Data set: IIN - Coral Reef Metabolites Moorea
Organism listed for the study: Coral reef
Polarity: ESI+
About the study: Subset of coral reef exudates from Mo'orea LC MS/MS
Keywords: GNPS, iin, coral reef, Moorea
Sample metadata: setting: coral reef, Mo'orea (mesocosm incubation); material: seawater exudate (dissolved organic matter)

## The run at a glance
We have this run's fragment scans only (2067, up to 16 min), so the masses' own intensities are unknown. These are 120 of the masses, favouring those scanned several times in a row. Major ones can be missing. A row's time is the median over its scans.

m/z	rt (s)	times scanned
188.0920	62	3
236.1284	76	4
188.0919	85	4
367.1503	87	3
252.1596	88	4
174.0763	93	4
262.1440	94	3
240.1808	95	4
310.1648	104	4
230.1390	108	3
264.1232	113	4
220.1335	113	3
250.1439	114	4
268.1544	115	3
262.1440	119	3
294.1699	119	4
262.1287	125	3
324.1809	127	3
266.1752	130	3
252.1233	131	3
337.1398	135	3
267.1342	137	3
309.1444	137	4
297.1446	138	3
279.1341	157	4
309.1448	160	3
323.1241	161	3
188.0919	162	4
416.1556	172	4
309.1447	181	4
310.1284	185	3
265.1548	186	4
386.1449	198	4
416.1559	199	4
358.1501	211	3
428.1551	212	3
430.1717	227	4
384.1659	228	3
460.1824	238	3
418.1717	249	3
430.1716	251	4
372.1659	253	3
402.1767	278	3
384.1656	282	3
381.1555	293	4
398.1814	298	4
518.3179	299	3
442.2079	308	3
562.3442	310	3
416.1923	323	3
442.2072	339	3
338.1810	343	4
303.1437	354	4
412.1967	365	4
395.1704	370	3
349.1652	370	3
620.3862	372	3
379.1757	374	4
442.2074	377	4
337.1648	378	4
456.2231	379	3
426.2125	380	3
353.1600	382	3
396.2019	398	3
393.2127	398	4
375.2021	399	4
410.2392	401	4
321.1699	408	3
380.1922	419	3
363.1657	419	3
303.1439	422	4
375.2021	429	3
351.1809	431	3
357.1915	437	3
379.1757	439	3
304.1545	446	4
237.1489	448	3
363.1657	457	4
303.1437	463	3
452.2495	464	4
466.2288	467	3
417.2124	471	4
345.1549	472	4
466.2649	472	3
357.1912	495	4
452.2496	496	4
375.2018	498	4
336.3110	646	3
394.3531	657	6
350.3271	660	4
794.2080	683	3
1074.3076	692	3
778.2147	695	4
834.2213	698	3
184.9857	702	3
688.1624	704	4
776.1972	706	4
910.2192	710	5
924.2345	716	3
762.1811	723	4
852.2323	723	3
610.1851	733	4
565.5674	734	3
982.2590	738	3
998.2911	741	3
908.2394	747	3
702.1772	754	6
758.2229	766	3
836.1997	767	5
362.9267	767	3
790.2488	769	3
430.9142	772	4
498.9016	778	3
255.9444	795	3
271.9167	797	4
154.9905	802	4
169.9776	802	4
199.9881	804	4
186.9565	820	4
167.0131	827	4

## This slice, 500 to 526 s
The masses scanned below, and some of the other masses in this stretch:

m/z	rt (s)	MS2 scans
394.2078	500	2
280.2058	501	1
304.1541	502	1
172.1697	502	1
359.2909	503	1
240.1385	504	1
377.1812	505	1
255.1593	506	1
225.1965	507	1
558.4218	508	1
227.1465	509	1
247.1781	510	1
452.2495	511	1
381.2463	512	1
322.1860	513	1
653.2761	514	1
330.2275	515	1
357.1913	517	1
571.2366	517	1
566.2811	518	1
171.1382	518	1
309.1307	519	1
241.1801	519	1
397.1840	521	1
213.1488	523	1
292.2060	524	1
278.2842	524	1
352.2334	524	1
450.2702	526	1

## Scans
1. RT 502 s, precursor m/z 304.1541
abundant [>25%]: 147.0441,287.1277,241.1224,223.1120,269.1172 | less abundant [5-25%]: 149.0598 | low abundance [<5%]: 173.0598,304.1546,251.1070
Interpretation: C17H22NO4+; most likely C17H18O4 as [M+NH4]+. No structure assigned. Confidence 0.96.
Fragment ions: 147.0441 = C9H7O2+; 149.0598 = C9H9O2+; 173.0598 = C11H9O2+; 223.1120 = C16H15O+; 241.1224 = C16H17O2+; 269.1172 = C17H17O3+; 287.1277 = C17H19O4+; 304.1546 = precursor

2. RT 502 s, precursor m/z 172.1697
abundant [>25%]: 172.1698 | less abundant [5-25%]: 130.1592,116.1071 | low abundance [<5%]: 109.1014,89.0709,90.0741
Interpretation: C10H22NO+; most likely C10H21NO as [M+H]+. No structure assigned. Confidence 0.98. Class: Carboxylic acids and derivatives.
Ranked candidates for C10H21NO [M+H]+: N,N-Dibutylacetamide, CCCCN(CCCC)C(C)=O, p=17%; not listed, p=83%
Fragment ions: 109.1014 = C8H13+; 116.1071 = C6H14NO+; 130.1592 = C8H20N+; 172.1698 = precursor

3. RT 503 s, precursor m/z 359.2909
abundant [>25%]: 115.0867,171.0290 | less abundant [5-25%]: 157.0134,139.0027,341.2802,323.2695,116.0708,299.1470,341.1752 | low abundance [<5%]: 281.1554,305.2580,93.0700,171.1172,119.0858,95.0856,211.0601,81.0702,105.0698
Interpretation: C19H39N2O4+; most likely C19H38N2O4 as [M+H]+. No structure assigned. Confidence 0.97.
Fragment ions: 115.0867 = C5H11N2O+; 116.0708 = C5H10NO2+; 305.2580 = C19H33N2O+; 323.2695 = C19H35N2O2+; 341.2802 = C19H37N2O3+

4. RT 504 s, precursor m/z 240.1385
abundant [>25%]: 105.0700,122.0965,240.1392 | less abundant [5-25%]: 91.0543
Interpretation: [M+H]+ of C16H17NO, probably 2-phenyl-N-(2-phenylethyl)acetamide, O=C(Cc1ccccc1)NCCc1ccccc1. Confidence 0.72. Class: Benzene and substituted derivatives.
Ranked candidates for C16H17NO [M+H]+: 2-phenyl-N-(2-phenylethyl)acetamide, O=C(Cc1ccccc1)NCCc1ccccc1, p=72%; not listed, p=28%
Fragment ions: 91.0543 = C7H7+ benzyl/tropylium; 105.0700 = C8H9+ (*CCc1ccccc1); 122.0965 = C8H12N+ (*NCCc1ccccc1); 240.1392 = precursor

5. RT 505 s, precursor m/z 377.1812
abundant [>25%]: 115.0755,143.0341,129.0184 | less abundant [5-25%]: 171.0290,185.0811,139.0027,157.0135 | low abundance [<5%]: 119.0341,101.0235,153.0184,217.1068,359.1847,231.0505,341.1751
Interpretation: Ion formula C17H29O9+; adduct and structure open. Confidence 0.96. Class: Carboxylic acids and derivatives.
Fragment ions: 101.0235 = C4H5O3+; 115.0755 = C6H11O2+; 119.0341 = C4H7O4+; 129.0184 = C5H5O4+; 143.0341 = C6H7O4+; 157.0135 = C6H5O5+; 171.0290 = C7H7O5+; 185.0811 = C9H13O4+

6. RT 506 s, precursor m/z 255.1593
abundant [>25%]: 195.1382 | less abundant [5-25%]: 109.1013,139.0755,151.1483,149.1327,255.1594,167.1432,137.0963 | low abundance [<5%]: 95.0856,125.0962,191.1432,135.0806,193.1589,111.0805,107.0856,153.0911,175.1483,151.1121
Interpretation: Ion formula C14H23O4+; adduct and structure open. Confidence 0.99.
Fragment ions: 95.0856 = C7H11+; 109.1013 = C8H13+; 125.0962 = C8H13O+; 135.0806 = C9H11O+; 137.0963 = C9H13O+; 139.0755 = C8H11O2+; 149.1327 = C11H17+; 151.1483 = C11H19+; 167.1432 = C11H19O+; 191.1432 = C13H19O+; 195.1382 = C12H19O2+; 255.1594 = precursor

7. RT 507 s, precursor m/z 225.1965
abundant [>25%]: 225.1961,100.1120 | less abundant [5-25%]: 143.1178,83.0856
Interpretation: [M+H]+ of C13H24N2O: Dicyclohexylurea, O=C(NC1CCCCC1)NC1CCCCC1. Confidence 0.98. Class: Organic carbonic acids and derivatives.
Ranked candidates for C13H24N2O [M+H]+: Dicyclohexylurea, O=C(NC1CCCCC1)NC1CCCCC1, p=98%; not listed, p=2%
Fragment ions: 83.0856 = C6H11+ (*C1CCCCC1); 100.1120 = C6H14N+ (*NC1CCCCC1); 143.1178 = C7H15N2O+ (*NC(=O)NC1CCCCC1); 225.1961 = precursor

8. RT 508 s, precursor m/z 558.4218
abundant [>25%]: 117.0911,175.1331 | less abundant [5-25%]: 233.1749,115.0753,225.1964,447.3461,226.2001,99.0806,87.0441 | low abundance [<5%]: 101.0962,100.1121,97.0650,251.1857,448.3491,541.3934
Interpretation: [M+NH4]+ of C27H56O10; best candidate, uncertain: PPG (9), CC(O)COC(C)COC(C)COC(C)COC(C)COC(C)COC(C)COC(C)COC(C)CO. Confidence 0.65. Class: Organooxygen compounds.
Ranked candidates for C27H56O10 [M+NH4]+: PPG (9), CC(O)COC(C)COC(C)COC(C)COC(C)COC(C)COC(C)COC(C)COC(C)CO, p=65%; not listed, p=35%
Fragment ions: 87.0441 = C4H7O2+; 99.0806 = C6H11O+; 101.0962 = C6H13O+; 115.0753 = C6H11O2+; 117.0911 = C6H13O2+; 175.1331 = C9H19O3+; 233.1749 = C12H25O4+

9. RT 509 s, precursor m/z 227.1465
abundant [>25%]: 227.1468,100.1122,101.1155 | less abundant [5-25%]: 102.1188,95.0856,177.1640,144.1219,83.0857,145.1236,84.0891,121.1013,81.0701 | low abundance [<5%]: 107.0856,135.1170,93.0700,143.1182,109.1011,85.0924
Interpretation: Ion formula C13H23OS+; adduct and structure open. A better scan would help confirm this.

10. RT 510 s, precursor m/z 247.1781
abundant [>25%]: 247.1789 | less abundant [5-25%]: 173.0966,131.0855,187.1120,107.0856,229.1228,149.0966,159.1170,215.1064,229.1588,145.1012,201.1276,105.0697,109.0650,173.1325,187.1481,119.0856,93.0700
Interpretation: Elutes with scan 7, and the two masses fit one molecule, C13H24N2O, as [M+H]+ there and [M+Na]+ here. That would make the ion C13H24N2NaO+.
Fragment ions: 93.0700 = C7H9+; 105.0697 = C8H9+; 107.0856 = C8H11+; 109.0650 = C7H9O+; 119.0856 = C9H11+; 131.0855 = C10H11+; 145.1012 = C11H13+; 149.0966 = C10H13O+; 159.1170 = C12H15+; 173.1325 = C13H17+; 247.1789 = precursor

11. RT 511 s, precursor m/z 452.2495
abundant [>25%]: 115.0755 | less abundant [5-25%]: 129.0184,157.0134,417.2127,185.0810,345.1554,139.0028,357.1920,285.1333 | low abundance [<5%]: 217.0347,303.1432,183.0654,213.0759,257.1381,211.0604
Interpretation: C20H38NO10+; most likely C20H34O10 as [M+NH4]+. No structure assigned. Confidence 0.96. Class: Carboxylic acids and derivatives.
Fragment ions: 115.0755 = C6H11O2+; 129.0184 = C5H5O4+; 157.0134 = C6H5O5+; 185.0810 = C9H13O4+; 357.1920 = C18H29O7+; 417.2127 = C20H33O9+

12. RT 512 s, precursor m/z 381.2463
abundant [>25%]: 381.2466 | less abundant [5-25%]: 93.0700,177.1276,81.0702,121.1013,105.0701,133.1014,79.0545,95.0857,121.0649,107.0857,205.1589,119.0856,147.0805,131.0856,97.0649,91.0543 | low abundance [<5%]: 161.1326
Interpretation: Tentative formulas, best first: C22H37O3S+ 0.55. If C22H37O3S+: assigned ions: 205.1589 C14H21O+, 177.1276 C12H17O+, 161.1326 C12H17+, 147.0805 C10H11O+, 133.1014 C10H13+, 131.0856 C10H11+, 121.1013 C9H13+, 121.0649 C8H9O+, 119.0856 C9H11+, 107.0857 C8H11+, 105.0701 C8H9+, 97.0649 C6H9O+, 95.0857 C7H11+, 93.0700 C7H9+, 91.0543 C7H7+, 81.0702 C6H9+, 79.0545 C6H7+. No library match.

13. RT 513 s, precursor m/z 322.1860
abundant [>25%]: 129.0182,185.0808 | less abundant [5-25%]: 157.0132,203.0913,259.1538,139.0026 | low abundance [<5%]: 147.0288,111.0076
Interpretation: Tentatively 1,3-Dibutyl citrate, CCCCOC(=O)CC(O)(CC(=O)OCCCC)C(=O)O or a related isomer (C14H24O7, [M+NH4]+). Confidence 0.51. Class: Carboxylic acids and derivatives.
Ranked candidates for C14H24O7 [M+NH4]+: 1,3-Dibutyl citrate, CCCCOC(=O)CC(O)(CC(=O)OCCCC)C(=O)O, p=28%; 5-butoxy-3-butoxycarbonyl-3-hydroxy-5-oxopentanoic acid, CCCCOC(=O)CC(O)(CC(=O)O)C(=O)OCCCC, p=9%; not listed, p=63%
Fragment ions: 129.0182 = C5H5O4+; 157.0132 = C6H5O5+; 203.0913 = C9H15O5+; 259.1538 = C13H23O5+

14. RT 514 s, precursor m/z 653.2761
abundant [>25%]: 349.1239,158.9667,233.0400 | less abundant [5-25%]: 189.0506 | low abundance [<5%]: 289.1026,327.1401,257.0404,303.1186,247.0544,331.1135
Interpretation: Tentative formulas, best first: C29H50O12PS+ 0.66. Top candidate: [M+H]+ of C29H49O12PS. If C29H50O12PS+: peaks explained: 327.1401 C13H28O5PS+, 233.0400 C9H14O3PS+. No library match.

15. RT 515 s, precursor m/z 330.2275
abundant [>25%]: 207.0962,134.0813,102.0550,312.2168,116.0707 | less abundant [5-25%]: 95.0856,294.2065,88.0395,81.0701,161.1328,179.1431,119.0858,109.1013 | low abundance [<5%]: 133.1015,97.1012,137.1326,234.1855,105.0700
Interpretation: C17H32NO5+; most likely C17H31NO5 as [M+H]+. No structure assigned. Confidence 0.91. Class: Carboxylic acids and derivatives.
Fragment ions: 81.0701 = C6H9+; 88.0395 = C3H6NO2+; 95.0856 = C7H11+; 97.1012 = C7H13+; 102.0550 = C4H8NO2+; 105.0700 = C8H9+; 109.1013 = C8H13+; 116.0707 = C5H10NO2+; 119.0858 = C9H11+; 133.1015 = C10H13+; 134.0813 = C5H12NO3+; 137.1326 = C10H17+; 161.1328 = C12H17+; 179.1431 = C12H19O+; 234.1855 = C15H24NO+; 294.2065 = C17H28NO3+; 312.2168 = C17H30NO4+

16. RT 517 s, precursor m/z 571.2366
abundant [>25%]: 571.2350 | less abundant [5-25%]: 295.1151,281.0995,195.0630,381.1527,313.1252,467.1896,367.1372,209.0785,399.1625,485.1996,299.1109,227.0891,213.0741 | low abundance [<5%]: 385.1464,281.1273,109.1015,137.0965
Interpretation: C25H40NaO13+; most likely C25H40O13 as [M+Na]+. No structure assigned. Confidence 0.99. Class: Carboxylic acids and derivatives.
Ranked candidates for C25H40O13 [M+Na]+: COC(=O)CC(C)OC(=O)CC(C)OC(=O)CC(C)OC(=O)CC(C)OC(=O)CC(C)OC(=O)CC(C)O (in silico), p=8%; CCC(O)C(=O)OC(CC)C(=O)OC(CC)C(=O)OC(CC)C(=O)OC(CC)C(=O)OC(CC)C(=O)OC, p=5%; not listed, p=87%
Fragment ions: 109.1015 = C8H13+; 195.0630 = C8H12NaO4+; 209.0785 = C9H14NaO4+; 213.0741 = C8H14NaO5+; 227.0891 = C9H16NaO5+; 281.0995 = C12H18NaO6+; 295.1151 = C13H20NaO6+; 299.1109 = C12H20NaO7+; 313.1252 = C13H22NaO7+; 367.1372 = C16H24NaO8+; 381.1527 = C17H26NaO8+; 385.1464 = C16H26NaO9+; 399.1625 = C17H28NaO9+; 467.1896 = C21H32NaO10+; 485.1996 = C21H34NaO11+; 571.2350 = precursor

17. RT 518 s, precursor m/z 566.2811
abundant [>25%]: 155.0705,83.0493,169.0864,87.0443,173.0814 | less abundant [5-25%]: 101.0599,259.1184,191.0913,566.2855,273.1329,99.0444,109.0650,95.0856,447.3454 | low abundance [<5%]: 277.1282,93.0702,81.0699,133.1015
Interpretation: Elutes with scan 16, and together they fit one molecule, C25H40O13, as [M+Na]+ there and [M+NH4]+ here. So this ion is probably C25H44NO13+.
Fragment ions: 81.0699 = C6H9+; 83.0493 = C5H7O+; 87.0443 = C4H7O2+; 93.0702 = C7H9+; 95.0856 = C7H11+; 99.0444 = C5H7O2+; 101.0599 = C5H9O2+; 109.0650 = C7H9O+; 133.1015 = C10H13+; 155.0705 = C8H11O3+; 169.0864 = C9H13O3+; 173.0814 = C8H13O4+; 191.0913 = C8H15O5+; 259.1184 = C12H19O6+; 273.1329 = C13H21O6+; 277.1282 = C12H21O7+; 566.2855 = precursor

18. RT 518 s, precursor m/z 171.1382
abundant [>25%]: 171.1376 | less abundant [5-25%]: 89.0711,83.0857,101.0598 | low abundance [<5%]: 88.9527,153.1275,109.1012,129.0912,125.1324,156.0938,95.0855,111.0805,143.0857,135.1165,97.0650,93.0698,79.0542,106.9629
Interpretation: C10H19O2+; most likely C10H18O2 as [M+H]+. No structure assigned. Confidence 1.00.
Fragment ions: 79.0542 = C6H7+; 83.0857 = C6H11+; 93.0698 = C7H9+; 95.0855 = C7H11+; 97.0650 = C6H9O+; 101.0598 = C5H9O2+; 109.1012 = C8H13+; 111.0805 = C7H11O+; 125.1324 = C9H17+; 129.0912 = C7H13O2+; 135.1165 = C10H15+; 153.1275 = C10H17O+; 171.1376 = precursor

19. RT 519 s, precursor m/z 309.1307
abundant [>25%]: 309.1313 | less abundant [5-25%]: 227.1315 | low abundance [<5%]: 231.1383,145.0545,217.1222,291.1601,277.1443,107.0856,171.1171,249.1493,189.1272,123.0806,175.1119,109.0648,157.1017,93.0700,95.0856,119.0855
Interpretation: Tentative composition C14H22NaO6+. Another ion of the same compound would help confirm this. Confidence 0.58.
Fragment ions: 93.0700 = C7H9+; 95.0856 = C7H11+; 107.0856 = C8H11+; 109.0648 = C7H9O+; 119.0855 = C9H11+; 123.0806 = C8H11O+; 157.1017 = C12H13+; 171.1171 = C13H15+; 175.1119 = C12H15O+; 189.1272 = C13H17O+; 217.1222 = C14H17O2+; 309.1313 = precursor

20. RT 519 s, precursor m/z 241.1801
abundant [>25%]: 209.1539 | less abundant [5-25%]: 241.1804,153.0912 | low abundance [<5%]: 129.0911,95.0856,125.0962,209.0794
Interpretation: Ion formula C14H25O3+; adduct and structure open. Confidence 1.00.
Fragment ions: 153.0912 = C9H13O2+; 209.1539 = C13H21O2+; 241.1804 = precursor

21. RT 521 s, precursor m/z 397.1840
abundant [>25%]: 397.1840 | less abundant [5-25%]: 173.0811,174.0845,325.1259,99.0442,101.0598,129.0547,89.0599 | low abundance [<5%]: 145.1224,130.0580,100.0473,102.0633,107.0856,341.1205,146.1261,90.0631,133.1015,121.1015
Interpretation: Tentative composition C18H30NaO8+. Confidence 0.81.
Fragment ions: 89.0599 = C4H9O2+; 99.0442 = C5H7O2+; 101.0598 = C5H9O2+; 107.0856 = C8H11+; 121.1015 = C9H13+; 129.0547 = C6H9O3+; 133.1015 = C10H13+; 145.1224 = C8H17O2+; 173.0811 = C8H13O4+; 325.1259 = C14H22NaO7+; 341.1205 = C14H22NaO8+; 397.1840 = precursor

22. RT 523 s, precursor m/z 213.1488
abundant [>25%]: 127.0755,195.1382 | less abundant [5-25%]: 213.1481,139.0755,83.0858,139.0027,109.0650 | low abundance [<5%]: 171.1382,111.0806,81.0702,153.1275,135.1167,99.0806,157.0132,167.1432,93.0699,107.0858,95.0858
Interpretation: Ion formula C12H21O3+; adduct and structure open. Confidence 1.00.
Fragment ions: 81.0702 = C6H9+; 83.0858 = C6H11+; 109.0650 = C7H9O+; 111.0806 = C7H11O+; 127.0755 = C7H11O2+; 139.0755 = C8H11O2+; 171.1382 = C10H19O2+; 195.1382 = C12H19O2+; 213.1481 = precursor

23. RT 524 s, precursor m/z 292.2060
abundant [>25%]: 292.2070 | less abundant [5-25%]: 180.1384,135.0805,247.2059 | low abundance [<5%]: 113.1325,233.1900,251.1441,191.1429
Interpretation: Low-mass fragments fit 113.1325 C8H17+. No confident formula. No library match.

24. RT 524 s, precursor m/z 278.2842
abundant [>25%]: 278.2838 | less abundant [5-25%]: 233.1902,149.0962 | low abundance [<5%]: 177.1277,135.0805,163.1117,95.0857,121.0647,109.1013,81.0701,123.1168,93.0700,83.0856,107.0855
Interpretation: Low-mass fragments fit 123.1168 C9H15+, 109.1013 C8H13+, 95.0857 C7H11+, 81.0701 C6H9+. No confident formula. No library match.

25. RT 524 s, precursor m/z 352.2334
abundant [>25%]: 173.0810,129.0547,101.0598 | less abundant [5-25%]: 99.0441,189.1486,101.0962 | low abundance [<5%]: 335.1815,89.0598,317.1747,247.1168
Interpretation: C16H34NO7+; most likely C16H30O7 as [M+NH4]+. No structure assigned. Confidence 0.98.
Ranked candidates for C16H30O7 [M+NH4]+: CCCCOCCOCCOCCOC(=O)CCCC(=O)OC (in silico), p=18%; not listed, p=82%
Fragment ions: 99.0441 = C5H7O2+; 101.0598 = C5H9O2+; 101.0962 = C6H13O+; 129.0547 = C6H9O3+; 173.0810 = C8H13O4+; 189.1486 = C10H21O3+

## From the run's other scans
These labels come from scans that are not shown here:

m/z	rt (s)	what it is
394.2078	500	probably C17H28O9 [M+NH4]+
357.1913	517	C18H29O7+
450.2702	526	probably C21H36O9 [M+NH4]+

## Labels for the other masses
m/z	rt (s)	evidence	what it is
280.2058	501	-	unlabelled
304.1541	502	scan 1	probably C17H18O4 [M+NH4]+
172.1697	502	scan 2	probably C10H21NO [M+H]+
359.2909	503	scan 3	probably C19H38N2O4 [M+H]+
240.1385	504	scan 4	likely 2-phenyl-N-(2-phenylethyl)acetamide, C16H17NO [M+H]+
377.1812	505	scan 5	C17H29O9+
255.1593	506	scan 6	C14H23O4+
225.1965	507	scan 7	Dicyclohexylurea, C13H24N2O [M+H]+, usually a lab contaminant
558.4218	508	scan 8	tentatively PPG (9), C27H56O10 [M+NH4]+, usually a lab contaminant
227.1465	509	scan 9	probably C13H23OS+
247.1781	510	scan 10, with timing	probably [M+Na]+ of the molecule that gives 225.1965 (Dicyclohexylurea), usually a lab contaminant
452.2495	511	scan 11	probably C20H34O10 [M+NH4]+
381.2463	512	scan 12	unlabelled
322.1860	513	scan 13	tentatively 1,3-Dibutyl citrate or an isomer, C14H24O7 [M+NH4]+, usually a lab contaminant
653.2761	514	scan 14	unlabelled
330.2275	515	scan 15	probably C17H31NO5 [M+H]+
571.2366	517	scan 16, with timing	probably [M+Na]+ of the molecule that gives 566.2811 (C25H40O13)
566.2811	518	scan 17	probably C25H40O13 [M+NH4]+
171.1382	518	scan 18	probably C10H18O2 [M+H]+
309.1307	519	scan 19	tentatively C14H22NaO6+
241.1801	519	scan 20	C14H25O3+
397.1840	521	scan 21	tentatively C18H30NaO8+
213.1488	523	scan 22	C12H21O3+
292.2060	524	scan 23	unlabelled
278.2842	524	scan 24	unlabelled
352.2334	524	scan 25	probably C16H30O7 [M+NH4]+

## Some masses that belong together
- At 507 s, 2 masses probably come from one molecule, Dicyclohexylurea (C13H24N2O), usually a lab contaminant: 225.1965 [M+H]+ and 247.1781 [M+Na]+.
- At 518 s, 2 masses probably come from one molecule, C25H40O13: 566.2811 [M+NH4]+ and 571.2366 [M+Na]+.